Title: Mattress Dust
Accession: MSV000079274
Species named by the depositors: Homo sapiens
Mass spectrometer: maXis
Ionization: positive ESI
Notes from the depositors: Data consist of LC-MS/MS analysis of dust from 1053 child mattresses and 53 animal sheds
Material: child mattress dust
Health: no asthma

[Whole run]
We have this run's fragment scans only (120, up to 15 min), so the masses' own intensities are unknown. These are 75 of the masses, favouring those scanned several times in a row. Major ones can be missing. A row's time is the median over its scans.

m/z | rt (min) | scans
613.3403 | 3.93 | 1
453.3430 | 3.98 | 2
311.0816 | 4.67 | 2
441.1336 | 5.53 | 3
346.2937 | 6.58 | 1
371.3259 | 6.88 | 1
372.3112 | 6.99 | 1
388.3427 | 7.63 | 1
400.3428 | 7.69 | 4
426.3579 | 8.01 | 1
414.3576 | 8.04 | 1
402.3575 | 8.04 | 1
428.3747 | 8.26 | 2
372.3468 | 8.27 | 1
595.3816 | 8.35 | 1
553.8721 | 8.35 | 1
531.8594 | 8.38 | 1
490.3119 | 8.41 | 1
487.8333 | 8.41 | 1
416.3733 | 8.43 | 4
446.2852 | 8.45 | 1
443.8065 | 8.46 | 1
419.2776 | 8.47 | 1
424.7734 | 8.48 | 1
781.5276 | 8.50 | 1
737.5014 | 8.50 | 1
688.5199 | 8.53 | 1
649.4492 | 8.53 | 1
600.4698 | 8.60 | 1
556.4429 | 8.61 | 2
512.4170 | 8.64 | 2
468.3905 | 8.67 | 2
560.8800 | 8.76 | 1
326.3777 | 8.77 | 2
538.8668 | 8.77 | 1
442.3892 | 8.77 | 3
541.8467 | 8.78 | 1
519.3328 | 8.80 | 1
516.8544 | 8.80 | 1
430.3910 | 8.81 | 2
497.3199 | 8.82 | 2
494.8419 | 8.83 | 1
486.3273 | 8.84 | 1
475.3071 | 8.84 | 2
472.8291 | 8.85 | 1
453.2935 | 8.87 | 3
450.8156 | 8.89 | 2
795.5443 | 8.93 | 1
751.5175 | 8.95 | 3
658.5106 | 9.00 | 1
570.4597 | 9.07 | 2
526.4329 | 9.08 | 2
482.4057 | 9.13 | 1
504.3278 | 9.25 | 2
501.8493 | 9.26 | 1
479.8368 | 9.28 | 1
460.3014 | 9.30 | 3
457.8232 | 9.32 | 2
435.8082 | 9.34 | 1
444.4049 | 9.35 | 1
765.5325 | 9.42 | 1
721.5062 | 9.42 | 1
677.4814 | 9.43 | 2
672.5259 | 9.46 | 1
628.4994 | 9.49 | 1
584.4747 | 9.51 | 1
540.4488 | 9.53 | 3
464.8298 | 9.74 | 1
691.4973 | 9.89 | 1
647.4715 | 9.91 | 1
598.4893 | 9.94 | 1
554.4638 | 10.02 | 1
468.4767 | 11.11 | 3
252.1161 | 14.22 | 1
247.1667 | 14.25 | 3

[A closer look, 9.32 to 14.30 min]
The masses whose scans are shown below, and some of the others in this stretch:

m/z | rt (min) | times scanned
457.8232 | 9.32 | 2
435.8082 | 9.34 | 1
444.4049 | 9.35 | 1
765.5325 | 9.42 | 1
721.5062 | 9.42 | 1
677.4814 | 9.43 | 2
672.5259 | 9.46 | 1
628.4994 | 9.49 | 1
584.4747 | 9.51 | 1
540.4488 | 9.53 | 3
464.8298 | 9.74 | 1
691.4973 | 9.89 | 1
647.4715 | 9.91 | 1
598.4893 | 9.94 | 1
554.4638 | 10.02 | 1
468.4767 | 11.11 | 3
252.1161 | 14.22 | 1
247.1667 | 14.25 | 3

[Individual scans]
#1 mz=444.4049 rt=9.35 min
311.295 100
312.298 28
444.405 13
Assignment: Ion formula probably C26H54NO4+. Estimated probability 0.68.
Peak assignments:
  m/z 311.295 C20H39O2+ loss of C6H15NO2
  m/z 444.405 C26H54NO4+ precursor
Ranked candidates for C26H54NO4 [M]+:
  0.11 CCCCCCCCCCCCCCCCCC(=O)OCC[N+](C)(C)CCOCCO (in silico)
  0.89 something else

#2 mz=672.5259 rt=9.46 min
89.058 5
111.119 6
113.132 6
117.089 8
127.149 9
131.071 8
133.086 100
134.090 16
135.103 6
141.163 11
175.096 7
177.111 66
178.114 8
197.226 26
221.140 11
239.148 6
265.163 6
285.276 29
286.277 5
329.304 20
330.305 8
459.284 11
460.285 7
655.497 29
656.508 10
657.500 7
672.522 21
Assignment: Tentatively CCCCCCCCCCCCCCOCCOCCOCCOCCOCCOCCOCCOCCOCCOCCO or a related isomer (C34H70O11, [M+NH4]+). Estimated probability 0.51. Likely class: Organooxygen compounds.
Peak assignments:
  m/z 89.058 C4H9O2+
  m/z 113.132 C8H17+
  m/z 127.149 C9H19+
  m/z 131.071 C6H11O3+
  m/z 135.103 C6H15O3+
  m/z 141.163 C10H21+
  m/z 175.096 C8H15O4+
  m/z 197.226 C14H29+
  m/z 239.148 C10H23O6+
  m/z 265.163 C12H25O6+
  m/z 285.276 C18H37O2+
  m/z 329.304 C20H41O3+
  m/z 459.284 C20H43O11+
  m/z 655.497 C34H71O11+ loss of NH3
  m/z 672.522 C34H74NO11+ precursor

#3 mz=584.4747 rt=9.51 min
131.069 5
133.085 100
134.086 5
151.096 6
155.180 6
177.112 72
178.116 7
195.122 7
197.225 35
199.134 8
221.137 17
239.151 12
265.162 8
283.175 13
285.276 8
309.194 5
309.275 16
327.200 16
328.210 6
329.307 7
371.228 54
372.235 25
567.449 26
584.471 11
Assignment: Tentatively CCCCCCCCCCCCCCOCCOCCOCCOCCOCCOCCOCCOCCO or a related isomer (C30H62O9, [M+NH4]+). Estimated probability 0.50.
Peak assignments:
  m/z 131.069 C6H11O3+
  m/z 151.096 C6H15O4+
  m/z 155.180 C11H23+
  m/z 195.122 C8H19O5+
  m/z 197.225 C14H29+
  m/z 199.134 C11H19O3+
  m/z 239.151 C10H23O6+
  m/z 265.162 C12H25O6+
  m/z 283.175 C12H27O7+
  m/z 285.276 C18H37O2+
  m/z 309.275 C20H37O2+
  m/z 327.200 C14H31O8+
  m/z 371.228 C16H35O9+
  m/z 567.449 C30H63O9+ loss of NH3
  m/z 584.471 C30H66NO9+ precursor

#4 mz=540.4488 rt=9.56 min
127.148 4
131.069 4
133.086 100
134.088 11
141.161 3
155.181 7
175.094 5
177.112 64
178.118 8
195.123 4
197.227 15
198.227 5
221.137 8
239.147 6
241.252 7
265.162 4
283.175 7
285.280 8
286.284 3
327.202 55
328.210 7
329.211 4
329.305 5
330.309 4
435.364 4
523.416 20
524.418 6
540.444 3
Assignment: Likely formula C28H58O8 ([M+NH4]+, ion C28H62NO8+). Estimated probability 0.85. Likely class: Organooxygen compounds. A better scan would help confirm this.
Peak assignments:
  m/z 197.227 C14H29+
  m/z 239.147 C10H23O6+
  m/z 241.252 C16H33O+
  m/z 265.162 C12H25O6+
  m/z 283.175 C12H27O7+
  m/z 285.280 C18H37O2+
  m/z 327.202 C14H31O8+
  m/z 435.364 C24H51O6+ loss of C4H11NO2
  m/z 523.416 C28H59O8+ loss of NH3
  m/z 540.444 C28H62NO8+ precursor
Ranked candidates for C28H58O8 [M+NH4]+:
  0.36 CCCCCCCCCCCCCCOCCOCCOCCOCCOCCOCCOCCO
  0.64 something else

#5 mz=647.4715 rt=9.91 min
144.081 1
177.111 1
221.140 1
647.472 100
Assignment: Likely formula C33H68O10 ([M+Na]+, ion C33H68NaO10+). A better scan would help confirm this. Estimated probability 0.72.
Ranked candidates for C33H68O10 [M+Na]+:
  0.17 CCCCCCCCCCCCCCCOCCOCCOCCOCCOCCOCCOCCOCCOCCO
  0.07 CCCCCCCCCCCCOCC(C)OCC(C)OCC(C)OCCOCCOCCOCCOCCOCCO
  0.06 CCCCCCCCCCCCCOCCOCCOCCOCCOCCOCCOCCOCCOCCOCC
  0.70 something else

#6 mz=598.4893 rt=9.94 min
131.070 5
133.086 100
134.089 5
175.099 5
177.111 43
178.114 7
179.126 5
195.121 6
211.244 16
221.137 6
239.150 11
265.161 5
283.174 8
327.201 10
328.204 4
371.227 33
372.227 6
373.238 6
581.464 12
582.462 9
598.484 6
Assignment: Tentatively CCCCCCCCCCCCCCCOCCOCCOCCOCCOCCOCCOCCOCCO or a related isomer (C31H64O9, [M+NH4]+). Estimated probability 0.51.
Peak assignments:
  m/z 131.070 C6H11O3+
  m/z 179.126 C8H19O4+
  m/z 195.121 C8H19O5+
  m/z 211.244 C15H31+
  m/z 239.150 C10H23O6+
  m/z 283.174 C12H27O7+
  m/z 327.201 C14H31O8+
  m/z 371.227 C16H35O9+
  m/z 372.227 C15H34NO9+
  m/z 581.464 C31H65O9+ loss of NH3
  m/z 582.462 C30H64NO9+ loss of CH4
  m/z 598.484 C31H68NO9+ precursor
Ranked candidates for C31H64O9 [M+NH4]+:
  0.41 CCCCCCCCCCCCCCCOCCOCCOCCOCCOCCOCCOCCOCCO
  0.59 something else

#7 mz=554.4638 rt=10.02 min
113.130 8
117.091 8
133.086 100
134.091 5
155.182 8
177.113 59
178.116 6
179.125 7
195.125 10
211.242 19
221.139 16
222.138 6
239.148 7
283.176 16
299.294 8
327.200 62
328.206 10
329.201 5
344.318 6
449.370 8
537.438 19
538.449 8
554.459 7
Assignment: Tentatively CCCCCCCCCCCCCCCOCCOCCOCCOCCOCCOCCOCCO or a related isomer (C29H60O8, [M+NH4]+). Estimated probability 0.54.
Peak assignments:
  m/z 117.091 C6H13O2+
  m/z 211.242 C15H31+
  m/z 239.148 C10H23O6+
  m/z 283.176 C12H27O7+
  m/z 299.294 C19H39O2+
  m/z 327.200 C14H31O8+
  m/z 537.438 C29H61O8+ loss of NH3
  m/z 554.459 C29H64NO8+ precursor

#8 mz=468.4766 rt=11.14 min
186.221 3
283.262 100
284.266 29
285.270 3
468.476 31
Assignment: Likely formula C30H62NO2 ([M]+, ion C30H62NO2+). Estimated probability 0.83.
Peak assignments:
  m/z 283.262 C18H35O2+ loss of C12H27N
  m/z 468.476 C30H62NO2+ precursor
Ranked candidates for C30H62NO2 [M]+:
  0.12 CCCCCCCCCCCCCCCC(=O)OCC[N+](C)(C)CCCCCCCCCC (in silico)
  0.11 tributyl(2-hexadecanoyloxyethyl)azanium, CCCCCCCCCCCCCCCC(=O)OCC[N+](CCCC)(CCCC)CCCC
  0.77 something else

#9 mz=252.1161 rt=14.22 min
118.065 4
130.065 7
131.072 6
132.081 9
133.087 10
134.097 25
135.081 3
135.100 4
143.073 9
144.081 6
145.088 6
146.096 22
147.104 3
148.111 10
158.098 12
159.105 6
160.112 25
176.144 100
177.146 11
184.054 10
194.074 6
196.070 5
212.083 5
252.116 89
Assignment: Ranked ion formulas (unconfirmed): C12H18N3OS+, score 0.43; C14H19ClNO+, score 0.09. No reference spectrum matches.

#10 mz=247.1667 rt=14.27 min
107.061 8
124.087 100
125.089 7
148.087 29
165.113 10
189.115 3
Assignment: Ion formula probably C12H19N6+. Estimated probability 0.74.
Peak assignments:
  m/z 107.061 C6H7N2+ loss of C6H12N4
  m/z 124.087 C6H10N3+ loss of C6H9N3
  m/z 148.087 C8H10N3+ loss of C4H9N3
  m/z 165.113 C8H13N4+ loss of C4H6N2

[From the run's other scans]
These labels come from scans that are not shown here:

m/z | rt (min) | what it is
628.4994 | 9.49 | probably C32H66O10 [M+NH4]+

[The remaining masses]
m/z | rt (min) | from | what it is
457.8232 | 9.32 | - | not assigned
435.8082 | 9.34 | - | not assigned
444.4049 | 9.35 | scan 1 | tentatively C26H54NO4+
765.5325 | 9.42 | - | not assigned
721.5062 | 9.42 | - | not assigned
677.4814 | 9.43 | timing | probably [M+Na]+ of the molecule that gives 672.5259 (C34H70O11), usually a lab contaminant
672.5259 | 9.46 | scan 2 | tentatively CCCCCCCCCCCCCCOCCOCCOCCOCCOCCOCCOCCOCCOCCOCCO or an isomer, C34H70O11 [M+NH4]+, usually a lab contaminant
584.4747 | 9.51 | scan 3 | tentatively CCCCCCCCCCCCCCOCCOCCOCCOCCOCCOCCOCCOCCO or an isomer, C30H62O9 [M+NH4]+, usually a lab contaminant
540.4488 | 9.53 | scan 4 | probably C28H58O8 [M+NH4]+
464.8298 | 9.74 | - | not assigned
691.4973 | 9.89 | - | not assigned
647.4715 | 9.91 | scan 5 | probably C33H68O10 [M+Na]+
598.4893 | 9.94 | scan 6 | tentatively CCCCCCCCCCCCCCCOCCOCCOCCOCCOCCOCCOCCOCCO or an isomer, C31H64O9 [M+NH4]+, usually a lab contaminant
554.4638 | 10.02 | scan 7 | tentatively CCCCCCCCCCCCCCCOCCOCCOCCOCCOCCOCCOCCO or an isomer, C29H60O8 [M+NH4]+, usually a lab contaminant
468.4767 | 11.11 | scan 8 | probably C30H62NO2 [M]+
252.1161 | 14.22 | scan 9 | not assigned
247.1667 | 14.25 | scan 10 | tentatively C12H19N6+

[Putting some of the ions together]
- At 9.46 min, 2 masses probably come from one molecule, tentatively CCCCCCCCCCCCCCOCCOCCOCCOCCOCCOCCOCCOCCOCCOCCO or an isomer (C34H70O11), usually a lab contaminant: 672.5259 [M+NH4]+ and 677.4814 [M+Na]+.